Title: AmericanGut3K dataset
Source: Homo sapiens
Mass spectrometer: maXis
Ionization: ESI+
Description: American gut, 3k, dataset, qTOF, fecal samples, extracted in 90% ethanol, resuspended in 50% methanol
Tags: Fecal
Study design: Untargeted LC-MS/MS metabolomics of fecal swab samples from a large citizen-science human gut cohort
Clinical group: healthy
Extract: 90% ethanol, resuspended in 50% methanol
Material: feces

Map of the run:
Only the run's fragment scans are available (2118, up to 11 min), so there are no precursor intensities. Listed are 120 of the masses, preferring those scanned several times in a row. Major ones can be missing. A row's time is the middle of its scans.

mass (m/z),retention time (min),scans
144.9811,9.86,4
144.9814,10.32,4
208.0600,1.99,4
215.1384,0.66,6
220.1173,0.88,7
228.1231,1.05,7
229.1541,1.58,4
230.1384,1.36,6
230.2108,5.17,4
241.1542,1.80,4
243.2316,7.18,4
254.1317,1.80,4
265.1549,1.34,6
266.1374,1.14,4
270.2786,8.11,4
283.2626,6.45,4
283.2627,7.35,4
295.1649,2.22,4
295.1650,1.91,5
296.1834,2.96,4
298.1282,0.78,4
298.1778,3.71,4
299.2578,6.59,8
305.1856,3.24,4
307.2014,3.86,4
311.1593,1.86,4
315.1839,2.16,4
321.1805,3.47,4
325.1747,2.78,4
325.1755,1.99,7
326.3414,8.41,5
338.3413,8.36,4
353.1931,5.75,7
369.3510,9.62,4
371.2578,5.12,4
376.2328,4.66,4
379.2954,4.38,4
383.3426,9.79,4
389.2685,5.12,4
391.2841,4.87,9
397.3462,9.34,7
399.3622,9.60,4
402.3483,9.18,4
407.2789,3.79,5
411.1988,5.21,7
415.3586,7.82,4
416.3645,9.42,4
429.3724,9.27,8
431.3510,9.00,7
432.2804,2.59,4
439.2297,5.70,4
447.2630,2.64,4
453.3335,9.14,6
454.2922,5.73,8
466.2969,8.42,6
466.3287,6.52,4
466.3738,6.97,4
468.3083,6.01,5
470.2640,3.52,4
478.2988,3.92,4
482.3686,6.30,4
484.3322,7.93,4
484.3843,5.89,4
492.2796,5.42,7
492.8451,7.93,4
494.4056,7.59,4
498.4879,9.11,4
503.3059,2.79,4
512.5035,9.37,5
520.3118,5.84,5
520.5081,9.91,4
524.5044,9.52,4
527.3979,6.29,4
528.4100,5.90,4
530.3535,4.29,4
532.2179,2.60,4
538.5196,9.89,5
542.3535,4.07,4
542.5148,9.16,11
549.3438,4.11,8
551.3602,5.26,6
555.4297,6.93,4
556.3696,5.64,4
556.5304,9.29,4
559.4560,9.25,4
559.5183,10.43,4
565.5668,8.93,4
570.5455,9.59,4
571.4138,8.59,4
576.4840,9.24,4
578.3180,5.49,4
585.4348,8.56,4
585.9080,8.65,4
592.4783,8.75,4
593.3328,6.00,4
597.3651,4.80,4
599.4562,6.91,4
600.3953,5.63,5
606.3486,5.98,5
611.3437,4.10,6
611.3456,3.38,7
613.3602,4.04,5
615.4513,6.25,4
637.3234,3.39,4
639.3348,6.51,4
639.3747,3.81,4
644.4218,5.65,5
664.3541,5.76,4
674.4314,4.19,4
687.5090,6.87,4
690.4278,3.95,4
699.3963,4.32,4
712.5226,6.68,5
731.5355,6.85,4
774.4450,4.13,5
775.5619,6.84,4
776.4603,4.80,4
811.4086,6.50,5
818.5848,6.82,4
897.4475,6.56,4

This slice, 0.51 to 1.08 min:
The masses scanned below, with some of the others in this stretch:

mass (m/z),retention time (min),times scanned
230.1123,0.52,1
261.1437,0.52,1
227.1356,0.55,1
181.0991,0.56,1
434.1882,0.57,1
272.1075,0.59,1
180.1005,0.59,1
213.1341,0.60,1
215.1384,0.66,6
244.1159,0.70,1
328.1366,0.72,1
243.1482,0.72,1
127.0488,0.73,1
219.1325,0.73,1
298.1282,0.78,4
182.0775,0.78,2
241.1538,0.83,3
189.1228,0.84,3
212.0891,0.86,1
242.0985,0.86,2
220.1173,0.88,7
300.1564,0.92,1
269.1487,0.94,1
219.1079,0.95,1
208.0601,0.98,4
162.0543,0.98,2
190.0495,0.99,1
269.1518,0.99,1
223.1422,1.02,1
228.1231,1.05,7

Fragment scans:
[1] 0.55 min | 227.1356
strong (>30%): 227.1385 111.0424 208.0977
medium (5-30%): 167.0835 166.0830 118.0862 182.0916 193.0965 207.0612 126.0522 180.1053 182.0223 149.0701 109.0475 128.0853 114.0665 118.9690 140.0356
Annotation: Low-mass fragments fit 118.0862 C5H12NO2+. No formula scored well. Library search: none.

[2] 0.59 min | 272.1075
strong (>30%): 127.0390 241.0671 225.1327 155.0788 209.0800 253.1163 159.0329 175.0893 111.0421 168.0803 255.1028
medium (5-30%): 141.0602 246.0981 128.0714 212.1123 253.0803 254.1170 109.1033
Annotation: Low-mass fragments fit 127.0390 C6H7O3+. No formula scored well. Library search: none.

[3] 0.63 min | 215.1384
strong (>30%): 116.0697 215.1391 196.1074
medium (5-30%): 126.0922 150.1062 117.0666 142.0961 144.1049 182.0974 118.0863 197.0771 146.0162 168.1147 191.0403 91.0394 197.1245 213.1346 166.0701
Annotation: Tentative composition C10H19N2O3+.

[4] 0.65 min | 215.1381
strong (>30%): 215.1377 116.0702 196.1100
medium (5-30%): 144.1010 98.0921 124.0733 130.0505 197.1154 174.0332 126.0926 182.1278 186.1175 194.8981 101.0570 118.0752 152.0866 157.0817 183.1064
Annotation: Tentative composition C10H19N2O3+.

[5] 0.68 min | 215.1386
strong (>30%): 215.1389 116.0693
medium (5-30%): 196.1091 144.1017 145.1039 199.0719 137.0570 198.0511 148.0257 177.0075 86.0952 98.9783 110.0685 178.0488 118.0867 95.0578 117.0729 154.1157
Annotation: Ion C10H19N2O3+, likely [M+H]+ of C10H18N2O3; structure open. Estimated probability 0.83. Likely class: Carboxylic acids and derivatives.
Peak assignments: 86.0952 C5H12N+; 116.0693 C5H10NO2+ loss of C5H9NO; 118.0867 C5H12NO2+ loss of C5H7NO; 144.1017 C7H14NO2+ loss of C3H5NO; 215.1389 C10H19N2O3+ precursor

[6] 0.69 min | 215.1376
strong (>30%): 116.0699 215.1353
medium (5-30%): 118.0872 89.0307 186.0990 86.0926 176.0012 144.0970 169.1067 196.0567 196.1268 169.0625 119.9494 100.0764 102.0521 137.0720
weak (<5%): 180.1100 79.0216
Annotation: Low-mass fragments fit 116.0699 C5H10NO2+. No formula scored well. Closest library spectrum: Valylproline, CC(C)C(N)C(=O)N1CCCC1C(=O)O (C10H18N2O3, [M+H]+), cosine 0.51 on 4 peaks; too weak to name it.

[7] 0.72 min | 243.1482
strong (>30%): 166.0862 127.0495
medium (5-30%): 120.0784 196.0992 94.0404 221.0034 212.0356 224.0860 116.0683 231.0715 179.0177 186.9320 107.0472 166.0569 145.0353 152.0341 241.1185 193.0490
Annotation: No formula scored well. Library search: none.

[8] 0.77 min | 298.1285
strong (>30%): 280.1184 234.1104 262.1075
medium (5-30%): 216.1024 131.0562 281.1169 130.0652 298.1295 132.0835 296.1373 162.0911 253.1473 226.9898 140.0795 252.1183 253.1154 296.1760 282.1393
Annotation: Ion C14H20NO6+, likely [M+H]+ of C14H19NO6; structure open. Estimated probability 0.78.
Peak assignments: 130.0652 C9H8N+; 162.0911 C10H12NO+; 234.1104 C13H16NO3+ loss of CH2O2 + H2O; 262.1075 C14H16NO4+ loss of 2 H2O; 280.1184 C14H18NO5+ loss of H2O; 298.1295 C14H20NO6+ precursor

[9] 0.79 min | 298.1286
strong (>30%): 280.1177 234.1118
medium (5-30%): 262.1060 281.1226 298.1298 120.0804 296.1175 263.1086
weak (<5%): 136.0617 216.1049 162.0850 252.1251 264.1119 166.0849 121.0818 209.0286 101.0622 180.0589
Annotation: Ion C14H20NO6+, likely [M+H]+ of C14H19NO6; structure open. Estimated probability 0.89. Likely class: Carboxylic acids and derivatives.
Structure candidates for C14H19NO6 [M+H]+, most likely first: O=C(O)C(Cc1ccccc1)NCC1(O)OCC(O)C1O, p=0.24; O=C(O)C(Cc1ccccc1)NCC(=O)C(O)C(O)CO, p=0.19; other, p=0.57
Peak assignments: 120.0804 C8H10N+; 234.1118 C13H16NO3+ loss of CH2O2 + H2O; 262.1060 C14H16NO4+ loss of 2 H2O; 280.1177 C14H18NO5+ loss of H2O; 298.1298 C14H20NO6+ precursor

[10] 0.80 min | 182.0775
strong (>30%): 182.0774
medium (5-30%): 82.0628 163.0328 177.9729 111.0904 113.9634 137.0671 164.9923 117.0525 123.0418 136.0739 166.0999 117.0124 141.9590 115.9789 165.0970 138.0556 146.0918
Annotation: Tentative composition C7H13NNaO3+. A better scan would help confirm this.

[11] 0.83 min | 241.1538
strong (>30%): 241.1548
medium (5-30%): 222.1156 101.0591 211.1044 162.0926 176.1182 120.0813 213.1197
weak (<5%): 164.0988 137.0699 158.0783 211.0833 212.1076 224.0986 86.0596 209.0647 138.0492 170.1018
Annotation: Low-mass fragments fit 86.0596 C4H8NO+. No formula scored well. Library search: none.

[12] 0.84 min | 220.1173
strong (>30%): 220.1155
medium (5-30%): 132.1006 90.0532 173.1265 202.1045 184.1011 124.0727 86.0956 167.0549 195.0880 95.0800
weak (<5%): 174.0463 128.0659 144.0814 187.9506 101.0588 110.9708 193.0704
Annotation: Ion C9H18NO5+, likely [M+H]+ of C9H17NO5; structure open.

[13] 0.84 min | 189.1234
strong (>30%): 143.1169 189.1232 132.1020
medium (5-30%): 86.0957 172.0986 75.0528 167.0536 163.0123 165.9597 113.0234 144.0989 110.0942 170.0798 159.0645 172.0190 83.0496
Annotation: Ion C8H17N2O3+, likely [M+H]+ of C8H16N2O3; structure open. Estimated probability 0.88. Likely class: Carboxylic acids and derivatives. A better scan would help confirm this.
Structure candidates for C8H16N2O3 [M+H]+, most likely first: Gly-Ile, CCC(C)C(NC(=O)CN)C(=O)O, p=0.15; Gly-Leu, CC(C)CC(NC(=O)CN)C(=O)O, p=0.12; other, p=0.73
Peak assignments: 83.0496 C5H7O+; 86.0957 C5H12N+; 132.1020 C6H14NO2+ loss of C2H3NO; 143.1169 C7H15N2O+ loss of CH2O2; 189.1232 C8H17N2O3+ precursor

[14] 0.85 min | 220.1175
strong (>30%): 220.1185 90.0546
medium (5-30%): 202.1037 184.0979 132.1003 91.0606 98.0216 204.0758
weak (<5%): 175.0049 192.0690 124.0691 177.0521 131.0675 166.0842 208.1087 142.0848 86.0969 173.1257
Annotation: [M+H]+ of C9H17NO5; best candidate, uncertain: pantothenic acid, CC(C)(CO)C(O)C(=O)NCCC(=O)O.

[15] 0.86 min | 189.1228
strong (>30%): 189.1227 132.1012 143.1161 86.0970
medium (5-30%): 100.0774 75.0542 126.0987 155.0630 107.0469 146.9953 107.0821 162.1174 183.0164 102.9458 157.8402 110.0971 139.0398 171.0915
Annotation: [M+H]+ of C8H16N2O3; probably Gly-Leu, CC(C)CC(NC(=O)CN)C(=O)O or a near isomer. Estimated probability 0.76. Likely class: Carboxylic acids and derivatives. A better scan would help confirm this.
Peak assignments: 75.0542 C2H7N2O+; 86.0970 C5H12N+; 132.1012 C6H14NO2+ loss of C2H3NO; 189.1227 C8H17N2O3+ precursor

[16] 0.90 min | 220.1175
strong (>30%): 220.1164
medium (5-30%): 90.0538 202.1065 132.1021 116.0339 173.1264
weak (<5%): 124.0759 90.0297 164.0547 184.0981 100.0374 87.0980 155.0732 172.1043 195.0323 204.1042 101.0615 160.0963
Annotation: [M+H]+ of C9H17NO5; best candidate, uncertain: pantothenic acid, CC(C)(CO)C(O)C(=O)NCCC(=O)O. Estimated probability 0.58.
Structure candidates for C9H17NO5 [M+H]+, most likely first: pantothenic acid, CC(C)(CO)C(O)C(=O)NCCC(=O)O, p=0.58; other, p=0.42
Peak assignments: 90.0538 C3H8NO2+; 116.0339 C4H6NO3+; 124.0759 C7H10NO+; 132.1021 C6H14NO2+ loss of C3H4O3; 160.0963 C7H14NO3+ loss of C2H4O2; 164.0547 C5H10NO5+ loss of C4H8; 202.1065 C9H16NO4+ loss of H2O; 220.1164 C9H18NO5+ precursor

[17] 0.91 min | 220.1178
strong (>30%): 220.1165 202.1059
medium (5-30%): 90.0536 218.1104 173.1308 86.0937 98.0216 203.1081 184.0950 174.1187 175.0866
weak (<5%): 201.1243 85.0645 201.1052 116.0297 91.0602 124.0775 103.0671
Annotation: [M+H]+ of C9H17NO5; best candidate, uncertain: pantothenic acid, CC(C)(CO)C(O)C(=O)NCCC(=O)O. Estimated probability 0.58.
Structure candidates for C9H17NO5 [M+H]+, most likely first: pantothenic acid, CC(C)(CO)C(O)C(=O)NCCC(=O)O, p=0.58; other, p=0.42
Peak assignments: 85.0645 C5H9O+; 90.0536 C3H8NO2+; 184.0950 C9H14NO3+ loss of 2 H2O; 202.1059 C9H16NO4+ loss of H2O; 220.1165 C9H18NO5+ precursor

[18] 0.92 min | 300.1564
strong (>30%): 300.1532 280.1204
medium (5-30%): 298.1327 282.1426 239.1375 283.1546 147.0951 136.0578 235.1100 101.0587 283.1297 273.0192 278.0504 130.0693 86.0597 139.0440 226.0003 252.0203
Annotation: Mass differences fit NH3 to 283.1297. Low-mass fragments fit 86.0597 C4H8NO+. No formula scored well. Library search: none.

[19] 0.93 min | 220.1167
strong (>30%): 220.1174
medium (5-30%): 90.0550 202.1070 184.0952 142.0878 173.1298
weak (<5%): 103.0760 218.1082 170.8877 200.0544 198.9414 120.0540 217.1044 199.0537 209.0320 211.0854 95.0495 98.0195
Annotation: [M+H]+ of C9H17NO5; best candidate, uncertain: pantothenic acid, CC(C)(CO)C(O)C(=O)NCCC(=O)O. Estimated probability 0.58.
Structure candidates for C9H17NO5 [M+H]+, most likely first: pantothenic acid, CC(C)(CO)C(O)C(=O)NCCC(=O)O, p=0.58; other, p=0.42
Peak assignments: 90.0550 C3H8NO2+; 95.0495 C6H7O+; 184.0952 C9H14NO3+ loss of 2 H2O; 202.1070 C9H16NO4+ loss of H2O; 220.1174 C9H18NO5+ precursor

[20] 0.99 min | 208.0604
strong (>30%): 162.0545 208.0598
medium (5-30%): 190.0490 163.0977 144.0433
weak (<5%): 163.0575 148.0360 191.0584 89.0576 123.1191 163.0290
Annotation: Ion C10H10NO4+, likely [M+H]+ of C10H9NO4; structure open. A better scan would help confirm this. Estimated probability 0.92.
Structure candidates for C10H9NO4 [M+H]+, most likely first: 2-(6-hydroxy-2-oxo-1,3-dihydroindol-3-yl)acetic acid, O=C(O)CC1C(=O)Nc2cc(O)ccc21, p=0.11; 2-(7-hydroxy-2-oxo-1,3-dihydroindol-3-yl)acetic acid, O=C(O)CC1C(=O)Nc2c(O)cccc21, p=0.05; 2-(5-hydroxy-2-oxo-1,3-dihydroindol-3-yl)acetic acid, O=C(O)CC1C(=O)Nc2ccc(O)cc21 (in silico), p=0.05; other, p=0.79
Peak assignments: 144.0433 C9H6NO+ loss of CH2O2 + H2O; 162.0545 C9H8NO2+ loss of CH2O2; 190.0490 C10H8NO3+ loss of H2O; 208.0598 C10H10NO4+ precursor

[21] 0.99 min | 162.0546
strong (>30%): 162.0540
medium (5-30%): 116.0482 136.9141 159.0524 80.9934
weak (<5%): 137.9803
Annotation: The ion is C9H8NO2+. Possibly formed in the source.

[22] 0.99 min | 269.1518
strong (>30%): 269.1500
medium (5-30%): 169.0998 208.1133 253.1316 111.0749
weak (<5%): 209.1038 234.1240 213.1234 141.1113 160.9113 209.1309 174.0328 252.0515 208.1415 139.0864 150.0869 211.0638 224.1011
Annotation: Mass differences fit C2H4O2 to 209.1309. Low-mass fragments fit 169.0998 C13H13+. No formula scored well. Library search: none.

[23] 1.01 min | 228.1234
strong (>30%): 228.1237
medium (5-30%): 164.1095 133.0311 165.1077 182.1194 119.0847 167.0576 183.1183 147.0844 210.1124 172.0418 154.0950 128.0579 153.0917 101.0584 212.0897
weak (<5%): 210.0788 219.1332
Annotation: Mass differences fit H2O to 210.1124, C2H5NO2 to 153.0917. Low-mass fragments fit 119.0847 C9H11+. No formula scored well. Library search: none.

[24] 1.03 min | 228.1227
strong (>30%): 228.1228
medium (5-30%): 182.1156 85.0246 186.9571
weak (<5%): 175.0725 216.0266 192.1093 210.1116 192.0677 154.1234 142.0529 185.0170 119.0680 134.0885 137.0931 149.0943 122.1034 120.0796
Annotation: The ion is C11H18NO4+.

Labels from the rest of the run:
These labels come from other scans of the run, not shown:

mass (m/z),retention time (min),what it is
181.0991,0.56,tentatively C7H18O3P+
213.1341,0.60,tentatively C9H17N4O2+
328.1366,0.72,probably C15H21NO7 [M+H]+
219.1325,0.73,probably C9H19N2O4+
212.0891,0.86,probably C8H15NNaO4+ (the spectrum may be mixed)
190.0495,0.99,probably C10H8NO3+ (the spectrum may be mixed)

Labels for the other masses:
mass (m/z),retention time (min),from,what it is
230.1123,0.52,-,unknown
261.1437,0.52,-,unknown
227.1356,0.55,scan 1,unknown
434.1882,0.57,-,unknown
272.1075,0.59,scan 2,unknown
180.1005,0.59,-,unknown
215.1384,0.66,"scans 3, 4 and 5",probably C10H18N2O3 [M+H]+
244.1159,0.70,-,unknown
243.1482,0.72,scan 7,unknown
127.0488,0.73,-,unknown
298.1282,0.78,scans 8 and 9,probably C14H19NO6 [M+H]+
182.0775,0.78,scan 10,tentatively C7H13NNaO3+
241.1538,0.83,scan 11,unknown
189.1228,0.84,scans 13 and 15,"likely Gly-Leu or an isomer, C8H16N2O3 [M+H]+"
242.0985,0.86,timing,probably [M+Na]+ of the molecule that gives 220.1173 (tentatively pantothenic acid)
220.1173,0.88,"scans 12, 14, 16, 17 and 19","tentatively pantothenic acid, C9H17NO5 [M+H]+"
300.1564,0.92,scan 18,unknown
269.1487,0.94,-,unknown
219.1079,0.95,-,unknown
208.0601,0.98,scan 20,probably C10H9NO4 [M+H]+
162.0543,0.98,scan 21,probably C9H8NO2+
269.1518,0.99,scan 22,unknown
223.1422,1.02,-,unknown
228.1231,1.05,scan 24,probably C11H18NO4+

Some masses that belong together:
- At 0.88 min, 2 masses probably come from one molecule, tentatively pantothenic acid (C9H17NO5): 220.1173 [M+H]+ and 242.0985 [M+Na]+.